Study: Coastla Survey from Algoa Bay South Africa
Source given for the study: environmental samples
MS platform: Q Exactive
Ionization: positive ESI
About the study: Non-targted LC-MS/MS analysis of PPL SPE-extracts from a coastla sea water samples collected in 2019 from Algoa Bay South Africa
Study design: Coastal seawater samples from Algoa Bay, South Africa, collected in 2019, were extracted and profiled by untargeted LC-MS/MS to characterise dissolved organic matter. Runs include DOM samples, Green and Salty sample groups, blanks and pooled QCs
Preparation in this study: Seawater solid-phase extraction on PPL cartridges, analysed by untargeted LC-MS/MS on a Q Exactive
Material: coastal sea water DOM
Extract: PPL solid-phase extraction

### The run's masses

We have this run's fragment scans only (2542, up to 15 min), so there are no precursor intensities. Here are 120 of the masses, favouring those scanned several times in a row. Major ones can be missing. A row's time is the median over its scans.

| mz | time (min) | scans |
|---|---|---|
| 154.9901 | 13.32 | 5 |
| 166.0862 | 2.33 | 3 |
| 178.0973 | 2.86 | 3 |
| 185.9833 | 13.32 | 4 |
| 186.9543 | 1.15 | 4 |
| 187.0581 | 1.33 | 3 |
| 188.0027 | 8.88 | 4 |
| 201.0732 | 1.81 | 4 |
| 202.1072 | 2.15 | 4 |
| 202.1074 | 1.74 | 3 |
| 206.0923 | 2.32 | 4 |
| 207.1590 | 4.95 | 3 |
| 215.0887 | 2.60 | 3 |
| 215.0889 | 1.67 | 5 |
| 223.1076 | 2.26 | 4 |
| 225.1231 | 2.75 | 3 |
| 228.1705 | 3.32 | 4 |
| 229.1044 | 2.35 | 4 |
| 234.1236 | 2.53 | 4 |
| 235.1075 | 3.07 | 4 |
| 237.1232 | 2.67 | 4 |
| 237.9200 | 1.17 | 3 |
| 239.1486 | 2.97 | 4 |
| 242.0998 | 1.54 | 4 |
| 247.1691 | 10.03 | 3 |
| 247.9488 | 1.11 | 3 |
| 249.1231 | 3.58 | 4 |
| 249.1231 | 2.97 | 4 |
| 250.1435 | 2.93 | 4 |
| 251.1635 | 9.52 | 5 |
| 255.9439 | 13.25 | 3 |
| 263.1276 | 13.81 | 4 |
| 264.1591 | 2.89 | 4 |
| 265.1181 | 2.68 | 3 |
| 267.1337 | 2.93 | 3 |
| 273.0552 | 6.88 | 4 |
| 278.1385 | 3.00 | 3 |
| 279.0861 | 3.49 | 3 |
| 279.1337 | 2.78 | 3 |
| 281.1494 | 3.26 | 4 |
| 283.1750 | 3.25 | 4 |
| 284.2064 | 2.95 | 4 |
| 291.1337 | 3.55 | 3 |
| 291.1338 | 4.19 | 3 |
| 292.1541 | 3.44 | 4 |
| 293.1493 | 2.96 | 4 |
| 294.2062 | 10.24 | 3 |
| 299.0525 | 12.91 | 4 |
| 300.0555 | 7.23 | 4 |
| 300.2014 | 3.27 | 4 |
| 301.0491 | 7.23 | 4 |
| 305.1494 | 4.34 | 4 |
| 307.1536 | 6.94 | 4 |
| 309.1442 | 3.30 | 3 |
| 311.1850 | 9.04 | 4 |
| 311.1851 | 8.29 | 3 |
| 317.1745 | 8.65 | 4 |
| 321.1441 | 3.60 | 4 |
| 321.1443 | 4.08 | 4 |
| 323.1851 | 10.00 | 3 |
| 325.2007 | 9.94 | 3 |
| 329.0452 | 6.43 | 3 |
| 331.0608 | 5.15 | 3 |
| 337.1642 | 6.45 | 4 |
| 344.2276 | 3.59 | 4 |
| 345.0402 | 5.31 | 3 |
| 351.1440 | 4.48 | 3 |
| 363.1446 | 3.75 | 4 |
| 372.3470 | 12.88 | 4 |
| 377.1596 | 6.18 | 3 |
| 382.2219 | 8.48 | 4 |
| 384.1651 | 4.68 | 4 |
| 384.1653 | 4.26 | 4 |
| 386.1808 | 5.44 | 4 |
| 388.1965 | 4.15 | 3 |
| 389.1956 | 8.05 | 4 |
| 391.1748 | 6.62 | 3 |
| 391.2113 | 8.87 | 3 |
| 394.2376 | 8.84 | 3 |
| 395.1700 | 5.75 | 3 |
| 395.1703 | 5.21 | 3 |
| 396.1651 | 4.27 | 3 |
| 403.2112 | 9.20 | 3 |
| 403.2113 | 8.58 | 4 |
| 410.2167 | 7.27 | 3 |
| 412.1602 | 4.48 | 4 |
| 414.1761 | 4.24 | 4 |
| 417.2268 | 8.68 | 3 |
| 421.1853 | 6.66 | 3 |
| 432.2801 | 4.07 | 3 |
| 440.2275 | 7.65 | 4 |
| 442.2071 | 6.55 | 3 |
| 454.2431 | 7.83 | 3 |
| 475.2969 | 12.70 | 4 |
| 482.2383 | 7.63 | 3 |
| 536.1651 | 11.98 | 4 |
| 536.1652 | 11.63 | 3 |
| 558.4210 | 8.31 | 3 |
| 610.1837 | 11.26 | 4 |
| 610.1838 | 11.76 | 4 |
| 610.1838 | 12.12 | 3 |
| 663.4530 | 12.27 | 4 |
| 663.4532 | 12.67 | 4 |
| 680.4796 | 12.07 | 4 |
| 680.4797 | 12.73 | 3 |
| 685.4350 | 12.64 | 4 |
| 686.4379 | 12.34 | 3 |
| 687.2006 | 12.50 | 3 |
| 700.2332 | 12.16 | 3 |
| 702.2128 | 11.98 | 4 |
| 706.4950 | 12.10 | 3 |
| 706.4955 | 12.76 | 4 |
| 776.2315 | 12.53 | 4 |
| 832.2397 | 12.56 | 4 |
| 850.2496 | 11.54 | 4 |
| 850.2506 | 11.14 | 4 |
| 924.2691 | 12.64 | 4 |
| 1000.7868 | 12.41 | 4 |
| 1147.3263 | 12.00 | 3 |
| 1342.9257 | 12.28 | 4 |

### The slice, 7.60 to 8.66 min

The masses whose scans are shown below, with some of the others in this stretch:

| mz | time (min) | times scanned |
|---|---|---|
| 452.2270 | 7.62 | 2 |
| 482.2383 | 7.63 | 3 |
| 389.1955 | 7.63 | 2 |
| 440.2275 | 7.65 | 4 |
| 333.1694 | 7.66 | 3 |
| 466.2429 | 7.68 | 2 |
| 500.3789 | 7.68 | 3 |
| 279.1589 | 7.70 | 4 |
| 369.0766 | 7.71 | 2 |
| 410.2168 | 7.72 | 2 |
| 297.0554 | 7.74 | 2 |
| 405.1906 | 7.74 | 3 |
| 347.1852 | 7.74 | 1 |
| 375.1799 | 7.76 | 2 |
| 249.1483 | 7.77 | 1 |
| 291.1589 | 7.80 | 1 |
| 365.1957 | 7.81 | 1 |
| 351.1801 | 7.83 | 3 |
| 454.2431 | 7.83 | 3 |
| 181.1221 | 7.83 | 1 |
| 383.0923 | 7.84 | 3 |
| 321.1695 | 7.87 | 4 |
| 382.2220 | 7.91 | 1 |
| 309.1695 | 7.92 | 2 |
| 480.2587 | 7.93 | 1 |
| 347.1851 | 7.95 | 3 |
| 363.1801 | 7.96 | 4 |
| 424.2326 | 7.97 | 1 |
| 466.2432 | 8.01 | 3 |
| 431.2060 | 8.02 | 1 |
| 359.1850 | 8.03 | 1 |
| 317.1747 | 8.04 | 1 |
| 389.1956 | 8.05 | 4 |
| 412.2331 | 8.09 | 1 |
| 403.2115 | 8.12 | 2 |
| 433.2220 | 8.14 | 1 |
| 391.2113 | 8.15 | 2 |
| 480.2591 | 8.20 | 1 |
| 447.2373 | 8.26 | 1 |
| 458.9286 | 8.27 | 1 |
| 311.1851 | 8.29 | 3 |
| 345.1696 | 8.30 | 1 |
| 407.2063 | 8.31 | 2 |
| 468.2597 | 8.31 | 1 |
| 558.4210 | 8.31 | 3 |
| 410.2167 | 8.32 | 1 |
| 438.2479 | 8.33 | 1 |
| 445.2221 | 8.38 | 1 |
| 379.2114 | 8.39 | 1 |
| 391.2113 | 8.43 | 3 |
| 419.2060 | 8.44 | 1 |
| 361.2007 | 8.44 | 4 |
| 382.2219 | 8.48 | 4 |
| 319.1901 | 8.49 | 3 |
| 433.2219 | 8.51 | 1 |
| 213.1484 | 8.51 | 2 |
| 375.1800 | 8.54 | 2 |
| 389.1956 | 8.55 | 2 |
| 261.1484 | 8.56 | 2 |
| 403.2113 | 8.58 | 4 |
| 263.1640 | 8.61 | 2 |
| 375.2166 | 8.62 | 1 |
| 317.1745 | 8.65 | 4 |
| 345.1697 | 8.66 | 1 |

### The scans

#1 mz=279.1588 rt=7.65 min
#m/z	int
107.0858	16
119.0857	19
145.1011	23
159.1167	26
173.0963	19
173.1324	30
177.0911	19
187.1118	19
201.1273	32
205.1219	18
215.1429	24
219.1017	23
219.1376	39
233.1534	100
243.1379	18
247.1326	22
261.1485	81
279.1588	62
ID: C16H23O4+; most likely C16H22O4 as [M+H]+. No structure assigned.
Peak formulas, by exact mass: 107.0858: C8H11+ | 119.0857: C9H11+ | 173.1324: C13H17+ | 177.0911: C11H13O2+ | 187.1118: C13H15O+ (loss of C3H8O3) | 201.1273: C14H17O+ (loss of C2H6O3) | 205.1219: C13H17O2+ (loss of C3H6O2) | 215.1429: C15H19O+ (loss of CH2O2 + H2O) | 219.1017: C13H15O3+ (loss of C3H8O) | 219.1376: C14H19O2+ (loss of C2H4O2) | 233.1534: C15H21O2+ (loss of CH2O2) | 243.1379: C16H19O2+ (loss of 2 H2O) | 247.1326: C15H19O3+ (loss of CH4O) | 261.1485: C16H21O3+ (loss of H2O) | 279.1588: precursor

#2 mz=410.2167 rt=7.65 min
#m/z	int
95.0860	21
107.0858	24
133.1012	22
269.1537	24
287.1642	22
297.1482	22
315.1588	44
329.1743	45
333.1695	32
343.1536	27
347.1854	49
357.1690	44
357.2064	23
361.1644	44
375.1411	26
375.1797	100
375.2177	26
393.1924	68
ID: C21H32NO7+; most likely C21H28O7 as [M+NH4]+. No structure assigned.
Peak formulas, by exact mass: 95.0860: C7H11+ | 107.0858: C8H11+ | 269.1537: C18H21O2+ | 287.1642: C18H23O3+ | 297.1482: C19H21O3+ | 315.1588: C19H23O4+ | 329.1743: C20H25O4+ | 333.1695: C19H25O5+ (loss of C2H7NO2) | 343.1536: C20H23O5+ | 347.1854: C20H27O5+ (loss of CH5NO2) | 357.1690: C21H25O5+ (loss of 2 H2O + NH3) | 361.1644: C20H25O6+ | 375.1797: C21H27O6+ (loss of H2O + NH3)

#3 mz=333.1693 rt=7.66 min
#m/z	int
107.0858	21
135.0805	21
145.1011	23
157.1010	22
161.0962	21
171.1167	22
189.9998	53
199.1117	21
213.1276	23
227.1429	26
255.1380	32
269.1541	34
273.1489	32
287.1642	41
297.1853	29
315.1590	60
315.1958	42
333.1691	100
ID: The ion is C19H25O5+.
Peak formulas, by exact mass: 107.0858: C8H11+ | 157.1010: C12H13+ | 171.1167: C13H15+ | 199.1117: C14H15O+ | 213.1276: C15H17O+ | 227.1429: C16H19O+ | 255.1380: C17H19O2+ (loss of C2H6O3) | 269.1541: C18H21O2+ (loss of CH2O2 + H2O) | 273.1489: C17H21O3+ (loss of C2H4O2) | 287.1642: C18H23O3+ (loss of CH2O2) | 315.1590: C19H23O4+ (loss of H2O) | 333.1691: precursor

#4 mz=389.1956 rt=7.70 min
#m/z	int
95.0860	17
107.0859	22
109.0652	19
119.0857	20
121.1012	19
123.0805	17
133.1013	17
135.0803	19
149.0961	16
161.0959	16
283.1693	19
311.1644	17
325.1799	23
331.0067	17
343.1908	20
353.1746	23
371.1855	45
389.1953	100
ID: The ion is C22H29O6+.
Peak formulas, by exact mass: 95.0860: C7H11+ | 107.0859: C8H11+ | 109.0652: C7H9O+ | 119.0857: C9H11+ | 283.1693: C19H23O2+ | 311.1644: C20H23O3+ (loss of C2H6O3) | 325.1799: C21H25O3+ (loss of CH2O2 + H2O) | 343.1908: C21H27O4+ (loss of CH2O2) | 353.1746: C22H25O4+ (loss of 2 H2O) | 371.1855: C22H27O5+ (loss of H2O) | 389.1953: precursor

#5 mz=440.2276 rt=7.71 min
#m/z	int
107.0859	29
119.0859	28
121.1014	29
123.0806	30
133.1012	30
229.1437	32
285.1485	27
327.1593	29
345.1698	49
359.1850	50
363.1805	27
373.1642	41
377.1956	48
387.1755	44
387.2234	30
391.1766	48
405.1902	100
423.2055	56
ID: C22H34NO8+; most likely C22H30O8 as [M+NH4]+. No structure assigned.
Peak formulas, by exact mass: 107.0859: C8H11+ | 119.0859: C9H11+ | 229.1437: C12H21O4+ | 327.1593: C20H23O4+ | 345.1698: C20H25O5+ | 359.1850: C21H27O5+ | 363.1805: C20H27O6+ (loss of C2H7NO2) | 373.1642: C21H25O6+ | 377.1956: C21H29O6+ (loss of CH5NO2) | 405.1902: C22H29O7+ (loss of H2O + NH3)

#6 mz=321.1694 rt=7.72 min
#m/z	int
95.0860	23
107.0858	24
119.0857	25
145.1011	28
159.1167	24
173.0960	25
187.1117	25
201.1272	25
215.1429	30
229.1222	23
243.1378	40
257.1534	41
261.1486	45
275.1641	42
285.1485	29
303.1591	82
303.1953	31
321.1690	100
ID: The ion is C18H25O5+.
Peak formulas, by exact mass: 95.0860: C7H11+ | 107.0858: C8H11+ | 119.0857: C9H11+ | 187.1117: C13H15O+ | 201.1272: C14H17O+ | 215.1429: C15H19O+ | 229.1222: C15H17O2+ (loss of C3H8O3) | 243.1378: C16H19O2+ (loss of C2H6O3) | 257.1534: C17H21O2+ (loss of CH2O2 + H2O) | 261.1486: C16H21O3+ (loss of C2H4O2) | 275.1641: C17H23O3+ (loss of CH2O2) | 285.1485: C18H21O3+ (loss of 2 H2O) | 303.1591: C18H23O4+ (loss of H2O) | 321.1690: precursor

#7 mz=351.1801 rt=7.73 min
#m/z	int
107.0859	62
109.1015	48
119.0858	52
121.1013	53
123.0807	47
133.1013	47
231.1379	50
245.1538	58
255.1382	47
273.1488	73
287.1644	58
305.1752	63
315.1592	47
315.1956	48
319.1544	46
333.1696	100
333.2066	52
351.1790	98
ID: C19H27O6+; most likely C19H26O6 as [M+H]+. No structure assigned.
Peak formulas, by exact mass: 107.0859: C8H11+ | 109.1015: C8H13+ | 119.0858: C9H11+ | 231.1379: C15H19O2+ | 245.1538: C16H21O2+ | 255.1382: C17H19O2+ | 273.1488: C17H21O3+ (loss of C2H6O3) | 287.1644: C18H23O3+ (loss of CH2O2 + H2O) | 305.1752: C18H25O4+ (loss of CH2O2) | 315.1592: C19H23O4+ (loss of 2 H2O) | 319.1544: C18H23O5+ (loss of CH4O) | 333.1696: C19H25O5+ (loss of H2O) | 351.1790: precursor

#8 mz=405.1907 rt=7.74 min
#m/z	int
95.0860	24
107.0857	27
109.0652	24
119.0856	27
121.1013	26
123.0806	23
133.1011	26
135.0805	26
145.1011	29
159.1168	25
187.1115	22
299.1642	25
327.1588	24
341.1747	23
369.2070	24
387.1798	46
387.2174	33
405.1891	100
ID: The ion is C22H29O7+.
Peak formulas, by exact mass: 95.0860: C7H11+ | 107.0857: C8H11+ | 109.0652: C7H9O+ | 119.0856: C9H11+ | 187.1115: C13H15O+ | 299.1642: C19H23O3+ | 327.1588: C20H23O4+ (loss of C2H6O3) | 341.1747: C21H25O4+ (loss of CH2O2 + H2O) | 387.1798: C22H27O6+ (loss of H2O) | 405.1891: precursor

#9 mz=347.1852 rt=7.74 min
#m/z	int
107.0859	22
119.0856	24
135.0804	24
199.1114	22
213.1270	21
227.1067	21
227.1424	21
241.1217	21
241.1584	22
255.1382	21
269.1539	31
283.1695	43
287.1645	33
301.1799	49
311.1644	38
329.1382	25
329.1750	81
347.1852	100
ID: The ion is C20H27O5+.
Peak formulas, by exact mass: 107.0859: C8H11+ | 119.0856: C9H11+ | 199.1114: C14H15O+ | 213.1270: C15H17O+ | 227.1067: C15H15O2+ | 227.1424: C16H19O+ | 241.1217: C16H17O2+ | 241.1584: C17H21O+ | 255.1382: C17H19O2+ (loss of C3H8O3) | 269.1539: C18H21O2+ (loss of C2H6O3) | 283.1695: C19H23O2+ (loss of CH2O2 + H2O) | 287.1645: C18H23O3+ (loss of C2H4O2) | 301.1799: C19H25O3+ (loss of CH2O2) | 311.1644: C20H23O3+ (loss of 2 H2O) | 329.1750: C20H25O4+ (loss of H2O) | 347.1852: precursor

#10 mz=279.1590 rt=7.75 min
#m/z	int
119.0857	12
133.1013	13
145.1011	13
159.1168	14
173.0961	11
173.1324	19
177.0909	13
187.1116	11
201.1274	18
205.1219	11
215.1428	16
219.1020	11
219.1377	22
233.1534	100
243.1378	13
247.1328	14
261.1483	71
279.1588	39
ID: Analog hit: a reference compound | CC(C(=O)O)=C1CCC2(C)CCC(=O)C(C)C2C1=O | [M+H]+ | delta +14.0157 | +CH2. So [M+H]+ of C16H22O4. The link is tentative.
Peak formulas, by exact mass: 119.0857: C9H11+ | 173.1324: C13H17+ | 177.0909: C11H13O2+ | 187.1116: C13H15O+ (loss of C3H8O3) | 201.1274: C14H17O+ (loss of C2H6O3) | 205.1219: C13H17O2+ (loss of C3H6O2) | 215.1428: C15H19O+ (loss of CH2O2 + H2O) | 219.1377: C14H19O2+ (loss of C2H4O2) | 233.1534: C15H21O2+ (loss of CH2O2) | 243.1378: C16H19O2+ (loss of 2 H2O) | 247.1328: C15H19O3+ (loss of CH4O) | 261.1483: C16H21O3+ (loss of H2O) | 279.1588: precursor

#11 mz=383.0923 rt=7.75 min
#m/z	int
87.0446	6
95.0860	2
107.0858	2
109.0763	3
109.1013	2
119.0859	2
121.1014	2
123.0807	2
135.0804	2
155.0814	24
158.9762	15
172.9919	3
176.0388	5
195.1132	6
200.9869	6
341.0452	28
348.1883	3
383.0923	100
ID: C18H21Cl2N2O3+; most likely C18H20Cl2N2O3 as [M+H]+. No structure assigned.
Peak formulas, by exact mass: 87.0446: C4H7O2+ | 95.0860: C7H11+ | 107.0858: C8H11+ | 109.0763: C6H9N2+ | 109.1013: C8H13+ | 119.0859: C9H11+ | 155.0814: C7H11N2O2+ | 158.9762: C7H5Cl2+ | 172.9919: C8H7Cl2+ | 176.0388: C11H9Cl+• | 195.1132: C10H15N2O2+ | 200.9869: C9H7Cl2O+ | 341.0452: C15H15Cl2N2O3+ (loss of C3H6) | 383.0923: precursor

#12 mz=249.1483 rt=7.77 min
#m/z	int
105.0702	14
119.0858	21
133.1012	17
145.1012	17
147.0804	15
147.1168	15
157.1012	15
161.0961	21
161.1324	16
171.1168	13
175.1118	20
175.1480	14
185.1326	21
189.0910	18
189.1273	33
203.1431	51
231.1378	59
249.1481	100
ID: C15H21O3+; most likely C15H20O3 as [M+H]+. No structure assigned. Likely class: Prenol lipids.
Peak formulas, by exact mass: 105.0702: C8H9+ | 119.0858: C9H11+ | 147.0804: C10H11O+ | 147.1168: C11H15+ | 157.1012: C12H13+ (loss of C3H8O3) | 161.1324: C12H17+ (loss of C3H4O3) | 171.1168: C13H15+ (loss of C2H6O3) | 175.1118: C12H15O+ (loss of C3H6O2) | 175.1480: C13H19+ (loss of C2H2O3) | 185.1326: C14H17+ (loss of CH2O2 + H2O) | 189.0910: C12H13O2+ (loss of C3H8O) | 189.1273: C13H17O+ (loss of C2H4O2) | 203.1431: C14H19O+ (loss of CH2O2) | 231.1378: C15H19O2+ (loss of H2O) | 249.1481: precursor

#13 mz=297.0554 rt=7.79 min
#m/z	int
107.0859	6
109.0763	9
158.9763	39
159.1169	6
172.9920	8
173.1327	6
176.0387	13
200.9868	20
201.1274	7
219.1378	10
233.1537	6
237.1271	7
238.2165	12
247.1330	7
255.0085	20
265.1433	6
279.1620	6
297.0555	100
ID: imazalil, C=CCOC(Cn1ccnc1)c1ccc(Cl)cc1Cl or a close isomer (C14H14Cl2N2O, [M+H]+).
Ranked candidates for C14H14Cl2N2O [M+H]+: imazalil, C=CCOC(Cn1ccnc1)c1ccc(Cl)cc1Cl, p=0.25 | something else, p=0.75
Peak formulas, by exact mass: 107.0859: C8H11+ | 109.0763: C6H9N2+ | 158.9763: C7H5Cl2+ | 172.9920: C8H7Cl2+ | 176.0387: C11H9Cl+• | 200.9868: C9H7Cl2O+ (loss of C5H8N2) | 255.0085: C11H9Cl2N2O+ (loss of C3H6) | 297.0555: precursor

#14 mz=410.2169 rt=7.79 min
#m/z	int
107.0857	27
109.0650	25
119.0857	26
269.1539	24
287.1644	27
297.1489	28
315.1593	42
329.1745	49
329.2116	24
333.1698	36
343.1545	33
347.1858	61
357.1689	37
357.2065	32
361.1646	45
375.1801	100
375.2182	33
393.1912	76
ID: C21H32NO7+; most likely C21H28O7 as [M+NH4]+. No structure assigned.
Peak formulas, by exact mass: 107.0857: C8H11+ | 109.0650: C7H9O+ | 119.0857: C9H11+ | 269.1539: C18H21O2+ | 287.1644: C18H23O3+ | 297.1489: C19H21O3+ | 315.1593: C19H23O4+ | 329.1745: C20H25O4+ | 333.1698: C19H25O5+ (loss of C2H7NO2) | 343.1545: C20H23O5+ | 347.1858: C20H27O5+ (loss of CH5NO2) | 357.1689: C21H25O5+ (loss of 2 H2O + NH3) | 361.1646: C20H25O6+ | 375.1801: C21H27O6+ (loss of H2O + NH3) | 393.1912: C21H29O7+ (loss of NH3)

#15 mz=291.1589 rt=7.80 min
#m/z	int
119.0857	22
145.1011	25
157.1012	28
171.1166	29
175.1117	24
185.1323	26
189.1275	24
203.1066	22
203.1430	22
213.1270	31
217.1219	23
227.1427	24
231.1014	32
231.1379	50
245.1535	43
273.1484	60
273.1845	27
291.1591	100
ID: The ion is C17H23O4+.
Peak formulas, by exact mass: 119.0857: C9H11+ | 157.1012: C12H13+ | 171.1166: C13H15+ | 175.1117: C12H15O+ | 185.1323: C14H17+ | 189.1275: C13H17O+ | 203.1066: C13H15O2+ (loss of C4H8O2) | 203.1430: C14H19O+ (loss of C3H4O3) | 213.1270: C15H17O+ (loss of C2H6O3) | 217.1219: C14H17O2+ (loss of C3H6O2) | 227.1427: C16H19O+ (loss of CH2O2 + H2O) | 231.1014: C14H15O3+ (loss of C3H8O) | 231.1379: C15H19O2+ (loss of C2H4O2) | 245.1535: C16H21O2+ (loss of CH2O2) | 273.1484: C17H21O3+ (loss of H2O) | 291.1591: precursor

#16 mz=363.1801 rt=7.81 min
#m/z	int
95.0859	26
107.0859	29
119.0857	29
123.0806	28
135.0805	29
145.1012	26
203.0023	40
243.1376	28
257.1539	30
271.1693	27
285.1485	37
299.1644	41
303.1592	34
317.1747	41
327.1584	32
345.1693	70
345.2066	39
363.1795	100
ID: The ion is C20H27O6+.
Peak formulas, by exact mass: 95.0859: C7H11+ | 107.0859: C8H11+ | 119.0857: C9H11+ | 243.1376: C16H19O2+ | 257.1539: C17H21O2+ | 271.1693: C18H23O2+ (loss of C2H4O4) | 285.1485: C18H21O3+ (loss of C2H6O3) | 299.1644: C19H23O3+ (loss of CH2O2 + H2O) | 303.1592: C18H23O4+ (loss of C2H4O2) | 317.1747: C19H25O4+ (loss of CH2O2) | 327.1584: C20H23O4+ (loss of 2 H2O) | 345.1693: C20H25O5+ (loss of H2O) | 363.1795: precursor

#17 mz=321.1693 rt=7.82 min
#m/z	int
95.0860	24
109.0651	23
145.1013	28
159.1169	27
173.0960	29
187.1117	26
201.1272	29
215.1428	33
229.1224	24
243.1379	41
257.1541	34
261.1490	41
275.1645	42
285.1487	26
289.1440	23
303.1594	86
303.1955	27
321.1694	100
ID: C18H25O5+; most likely C18H24O5 as [M+H]+. No structure assigned.
Peak formulas, by exact mass: 95.0860: C7H11+ | 109.0651: C7H9O+ | 187.1117: C13H15O+ | 201.1272: C14H17O+ | 215.1428: C15H19O+ | 229.1224: C15H17O2+ (loss of C3H8O3) | 243.1379: C16H19O2+ (loss of C2H6O3) | 257.1541: C17H21O2+ (loss of CH2O2 + H2O) | 261.1490: C16H21O3+ (loss of C2H4O2) | 275.1645: C17H23O3+ (loss of CH2O2) | 285.1487: C18H21O3+ (loss of 2 H2O) | 289.1440: C17H21O4+ (loss of CH4O) | 303.1594: C18H23O4+ (loss of H2O) | 321.1694: precursor

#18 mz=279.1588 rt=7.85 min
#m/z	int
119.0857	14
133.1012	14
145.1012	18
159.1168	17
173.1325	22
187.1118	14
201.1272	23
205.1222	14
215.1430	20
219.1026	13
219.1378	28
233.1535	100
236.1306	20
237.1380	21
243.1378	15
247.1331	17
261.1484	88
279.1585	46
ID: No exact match. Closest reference: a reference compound, CC(C(=O)O)=C1CCC2(C)CCC(=O)C(C)C2C1=O ([M+H]+ 265.1434), shifted by +14.0157 (+CH2). Likely C16H22O4, observed as [M+H]+. Treat the relationship as a lead only.
Peak formulas, by exact mass: 119.0857: C9H11+ | 173.1325: C13H17+ | 187.1118: C13H15O+ (loss of C3H8O3) | 201.1272: C14H17O+ (loss of C2H6O3) | 205.1222: C13H17O2+ (loss of C3H6O2) | 215.1430: C15H19O+ (loss of CH2O2 + H2O) | 219.1378: C14H19O2+ (loss of C2H4O2) | 233.1535: C15H21O2+ (loss of CH2O2) | 243.1378: C16H19O2+ (loss of 2 H2O) | 247.1331: C15H19O3+ (loss of CH4O) | 261.1484: C16H21O3+ (loss of H2O) | 279.1585: precursor

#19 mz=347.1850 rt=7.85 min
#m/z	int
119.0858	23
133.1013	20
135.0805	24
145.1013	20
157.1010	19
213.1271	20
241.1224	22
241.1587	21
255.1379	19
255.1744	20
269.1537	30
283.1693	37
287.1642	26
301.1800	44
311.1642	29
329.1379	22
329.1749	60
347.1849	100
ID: The ion is C20H27O5+.
Peak formulas, by exact mass: 119.0858: C9H11+ | 157.1010: C12H13+ | 213.1271: C15H17O+ | 241.1224: C16H17O2+ | 241.1587: C17H21O+ | 255.1379: C17H19O2+ (loss of C3H8O3) | 255.1744: C18H23O+ (loss of C2H4O4) | 269.1537: C18H21O2+ (loss of C2H6O3) | 283.1693: C19H23O2+ (loss of CH2O2 + H2O) | 287.1642: C18H23O3+ (loss of C2H4O2) | 301.1800: C19H25O3+ (loss of CH2O2) | 311.1642: C20H23O3+ (loss of 2 H2O) | 329.1749: C20H25O4+ (loss of H2O) | 347.1849: precursor

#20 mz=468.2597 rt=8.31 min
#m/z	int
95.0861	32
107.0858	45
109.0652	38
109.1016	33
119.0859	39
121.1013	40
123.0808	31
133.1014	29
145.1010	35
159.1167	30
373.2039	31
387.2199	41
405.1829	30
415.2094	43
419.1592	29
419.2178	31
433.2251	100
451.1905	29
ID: C24H38NO8+; most likely C24H34O8 as [M+NH4]+. No structure assigned.
Peak formulas, by exact mass: 95.0861: C7H11+ | 107.0858: C8H11+ | 109.0652: C7H9O+ | 109.1016: C8H13+ | 119.0859: C9H11+

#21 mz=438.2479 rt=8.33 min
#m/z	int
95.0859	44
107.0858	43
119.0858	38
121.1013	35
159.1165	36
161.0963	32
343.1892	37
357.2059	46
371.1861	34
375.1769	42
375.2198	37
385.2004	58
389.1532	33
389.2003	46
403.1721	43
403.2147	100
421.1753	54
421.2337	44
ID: The ion is C23H36NO7+.
Peak formulas, by exact mass: 95.0859: C7H11+ | 107.0858: C8H11+ | 119.0858: C9H11+ | 357.2059: C22H29O4+ | 371.1861: C22H27O5+ | 385.2004: C23H29O5+ (loss of 2 H2O + NH3)

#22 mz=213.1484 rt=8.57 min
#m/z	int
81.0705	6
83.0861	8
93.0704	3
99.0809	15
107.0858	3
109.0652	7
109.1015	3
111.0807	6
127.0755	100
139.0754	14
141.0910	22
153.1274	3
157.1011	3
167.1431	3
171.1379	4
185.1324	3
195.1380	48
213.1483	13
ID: The ion is C12H21O3+.
Peak formulas, by exact mass: 81.0705: C6H9+ | 83.0861: C6H11+ | 99.0809: C6H11O+ | 109.0652: C7H9O+ | 111.0807: C7H11O+ | 127.0755: C7H11O2+ (loss of C5H10O) | 139.0754: C8H11O2+ (loss of C4H10O) | 141.0910: C8H13O2+ (loss of C4H8O) | 171.1379: C10H19O2+ (loss of C2H2O) | 195.1380: C12H19O2+ (loss of H2O) | 213.1483: precursor

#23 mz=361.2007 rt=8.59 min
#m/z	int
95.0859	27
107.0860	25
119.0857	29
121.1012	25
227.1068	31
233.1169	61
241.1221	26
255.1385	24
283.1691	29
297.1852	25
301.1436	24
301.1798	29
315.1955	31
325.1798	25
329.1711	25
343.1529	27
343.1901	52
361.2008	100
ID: The ion is C21H29O5+.
Peak formulas, by exact mass: 95.0859: C7H11+ | 107.0860: C8H11+ | 119.0857: C9H11+ | 227.1068: C15H15O2+ | 233.1169: C14H17O3+ | 241.1221: C16H17O2+ | 255.1385: C17H19O2+ | 283.1691: C19H23O2+ (loss of C2H6O3) | 297.1852: C20H25O2+ (loss of CH2O2 + H2O) | 301.1436: C18H21O4+ (loss of C3H8O) | 301.1798: C19H25O3+ (loss of C2H4O2) | 315.1955: C20H27O3+ (loss of CH2O2) | 325.1798: C21H25O3+ (loss of 2 H2O) | 343.1901: C21H27O4+ (loss of H2O) | 361.2008: precursor

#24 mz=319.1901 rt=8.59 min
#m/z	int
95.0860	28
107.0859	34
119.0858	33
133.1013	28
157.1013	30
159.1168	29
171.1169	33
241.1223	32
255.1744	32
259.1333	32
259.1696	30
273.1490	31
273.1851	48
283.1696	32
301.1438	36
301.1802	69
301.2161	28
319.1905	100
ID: The ion is C19H27O4+.
Peak formulas, by exact mass: 95.0860: C7H11+ | 107.0859: C8H11+ | 119.0858: C9H11+ | 157.1013: C12H13+ | 171.1169: C13H15+ | 241.1223: C16H17O2+ | 255.1744: C18H23O+ (loss of CH2O2 + H2O) | 259.1333: C16H19O3+ (loss of C3H8O) | 259.1696: C17H23O2+ (loss of C2H4O2) | 273.1490: C17H21O3+ (loss of C2H6O) | 273.1851: C18H25O2+ (loss of CH2O2) | 283.1696: C19H23O2+ (loss of 2 H2O) | 301.1802: C19H25O3+ (loss of H2O) | 319.1905: precursor

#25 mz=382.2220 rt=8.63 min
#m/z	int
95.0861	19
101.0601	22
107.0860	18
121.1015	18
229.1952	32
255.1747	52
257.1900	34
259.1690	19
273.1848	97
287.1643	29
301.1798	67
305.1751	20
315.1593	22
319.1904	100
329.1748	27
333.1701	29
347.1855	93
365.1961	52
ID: C20H32NO6+; most likely C20H28O6 as [M+NH4]+. No structure assigned.
Peak formulas, by exact mass: 95.0861: C7H11+ | 101.0601: C5H9O2+ | 107.0860: C8H11+ | 229.1952: C17H25+ | 255.1747: C18H23O+ | 257.1900: C18H25O+ | 259.1690: C17H23O2+ | 273.1848: C18H25O2+ | 287.1643: C18H23O3+ | 301.1798: C19H25O3+ | 305.1751: C18H25O4+ (loss of C2H7NO2) | 315.1593: C19H23O4+ | 319.1904: C19H27O4+ (loss of CH5NO2) | 329.1748: C20H25O4+ (loss of 2 H2O + NH3) | 333.1701: C19H25O5+ | 347.1855: C20H27O5+ (loss of H2O + NH3) | 365.1961: C20H29O6+ (loss of NH3)

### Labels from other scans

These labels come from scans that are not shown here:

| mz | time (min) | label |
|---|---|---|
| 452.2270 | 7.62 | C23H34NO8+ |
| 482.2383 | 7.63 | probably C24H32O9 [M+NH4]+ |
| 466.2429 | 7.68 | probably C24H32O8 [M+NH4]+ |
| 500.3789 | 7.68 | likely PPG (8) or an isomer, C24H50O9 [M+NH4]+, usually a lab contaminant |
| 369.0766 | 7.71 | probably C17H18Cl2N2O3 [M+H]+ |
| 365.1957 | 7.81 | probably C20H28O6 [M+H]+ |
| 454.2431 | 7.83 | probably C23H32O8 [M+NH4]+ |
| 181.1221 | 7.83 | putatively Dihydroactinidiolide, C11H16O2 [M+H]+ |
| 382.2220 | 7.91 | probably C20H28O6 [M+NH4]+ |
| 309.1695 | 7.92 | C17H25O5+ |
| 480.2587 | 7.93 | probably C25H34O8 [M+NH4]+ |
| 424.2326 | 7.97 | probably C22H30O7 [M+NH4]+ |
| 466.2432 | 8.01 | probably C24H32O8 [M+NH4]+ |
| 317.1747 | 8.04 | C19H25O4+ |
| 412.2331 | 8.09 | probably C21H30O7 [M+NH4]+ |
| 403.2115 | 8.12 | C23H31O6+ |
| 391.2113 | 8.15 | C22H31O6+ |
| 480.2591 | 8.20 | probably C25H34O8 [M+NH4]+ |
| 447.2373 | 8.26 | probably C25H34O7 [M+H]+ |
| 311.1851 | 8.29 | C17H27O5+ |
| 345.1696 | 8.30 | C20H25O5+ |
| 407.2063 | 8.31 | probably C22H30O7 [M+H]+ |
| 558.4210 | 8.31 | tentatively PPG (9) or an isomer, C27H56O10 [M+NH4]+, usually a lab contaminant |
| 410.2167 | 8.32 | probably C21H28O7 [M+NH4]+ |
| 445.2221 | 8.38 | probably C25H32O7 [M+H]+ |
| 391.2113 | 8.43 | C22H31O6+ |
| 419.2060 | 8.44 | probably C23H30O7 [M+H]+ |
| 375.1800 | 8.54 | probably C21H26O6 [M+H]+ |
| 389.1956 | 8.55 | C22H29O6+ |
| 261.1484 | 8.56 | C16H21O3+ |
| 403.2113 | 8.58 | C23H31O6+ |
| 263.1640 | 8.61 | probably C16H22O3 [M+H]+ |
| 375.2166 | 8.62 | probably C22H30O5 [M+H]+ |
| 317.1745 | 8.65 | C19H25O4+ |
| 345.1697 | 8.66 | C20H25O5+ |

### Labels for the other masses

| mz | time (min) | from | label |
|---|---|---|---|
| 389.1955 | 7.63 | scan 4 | C22H29O6+ |
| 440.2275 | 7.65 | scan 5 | probably C22H30O8 [M+NH4]+ |
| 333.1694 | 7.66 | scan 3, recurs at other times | C19H25O5+ (perhaps background, or a peak's tail) |
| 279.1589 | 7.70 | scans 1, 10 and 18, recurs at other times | probably C16H22O4 [M+H]+ (perhaps background, or a peak's tail) |
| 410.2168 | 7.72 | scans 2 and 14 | probably C21H28O7 [M+NH4]+ |
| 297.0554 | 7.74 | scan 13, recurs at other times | imazalil or an isomer, C14H14Cl2N2O [M+H]+ (perhaps background, or a peak's tail) |
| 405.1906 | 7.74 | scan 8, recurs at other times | C22H29O7+ (perhaps background, or a peak's tail) |
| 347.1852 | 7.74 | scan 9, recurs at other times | C20H27O5+ (perhaps background, or a peak's tail) |
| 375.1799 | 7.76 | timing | probably [M+H-H2O]+ of the molecule that gives 410.2168 (C21H28O7) |
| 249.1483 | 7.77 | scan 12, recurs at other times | probably C15H20O3 [M+H]+ (perhaps background, or a peak's tail) |
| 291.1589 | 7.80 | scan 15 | C17H23O4+ |
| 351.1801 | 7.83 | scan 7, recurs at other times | probably C19H26O6 [M+H]+ (perhaps background, or a peak's tail) |
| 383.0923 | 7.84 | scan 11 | probably C18H20Cl2N2O3 [M+H]+ |
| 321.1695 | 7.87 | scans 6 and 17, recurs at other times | probably C18H24O5 [M+H]+ (perhaps background, or a peak's tail) |
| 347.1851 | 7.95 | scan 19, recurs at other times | C20H27O5+ (perhaps background, or a peak's tail) |
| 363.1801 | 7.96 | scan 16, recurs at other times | C20H27O6+ (perhaps background, or a peak's tail) |
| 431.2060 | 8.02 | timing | probably [M+H-H2O]+ of the molecule that gives 466.2432 (C24H32O8) |
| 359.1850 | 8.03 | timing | probably [M+H-2H2O]+ of the molecule that gives 412.2331 (C21H30O7) |
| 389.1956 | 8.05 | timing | probably [M+H-H2O]+ of the molecule that gives 424.2326 (C22H30O7) |
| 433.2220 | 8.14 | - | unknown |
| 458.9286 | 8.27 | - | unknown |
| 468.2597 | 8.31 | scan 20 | probably C24H34O8 [M+NH4]+ |
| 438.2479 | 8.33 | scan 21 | C23H36NO7+ |
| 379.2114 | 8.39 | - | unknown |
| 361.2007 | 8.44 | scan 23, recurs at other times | C21H29O5+ (perhaps background, or a peak's tail) |
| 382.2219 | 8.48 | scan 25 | probably C20H28O6 [M+NH4]+ |
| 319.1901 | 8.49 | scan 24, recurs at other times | C19H27O4+ (perhaps background, or a peak's tail) |
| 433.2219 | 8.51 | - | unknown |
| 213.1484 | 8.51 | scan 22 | C12H21O3+ |

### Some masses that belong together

- At 7.72 min, 2 masses probably come from one molecule, C21H28O7: 410.2168 [M+NH4]+ and 375.1799 [M+H-H2O]+.
- At 7.97 min, 2 masses probably come from one molecule, C22H30O7: 424.2326 [M+NH4]+ and 389.1956 [M+H-H2O]+.
- At 8.01 min, 2 masses probably come from one molecule, C24H32O8: 466.2432 [M+NH4]+ and 431.2060 [M+H-H2O]+.
- At 8.09 min, 2 masses probably come from one molecule, C21H30O7: 412.2331 [M+NH4]+ and 359.1850 [M+H-2H2O]+.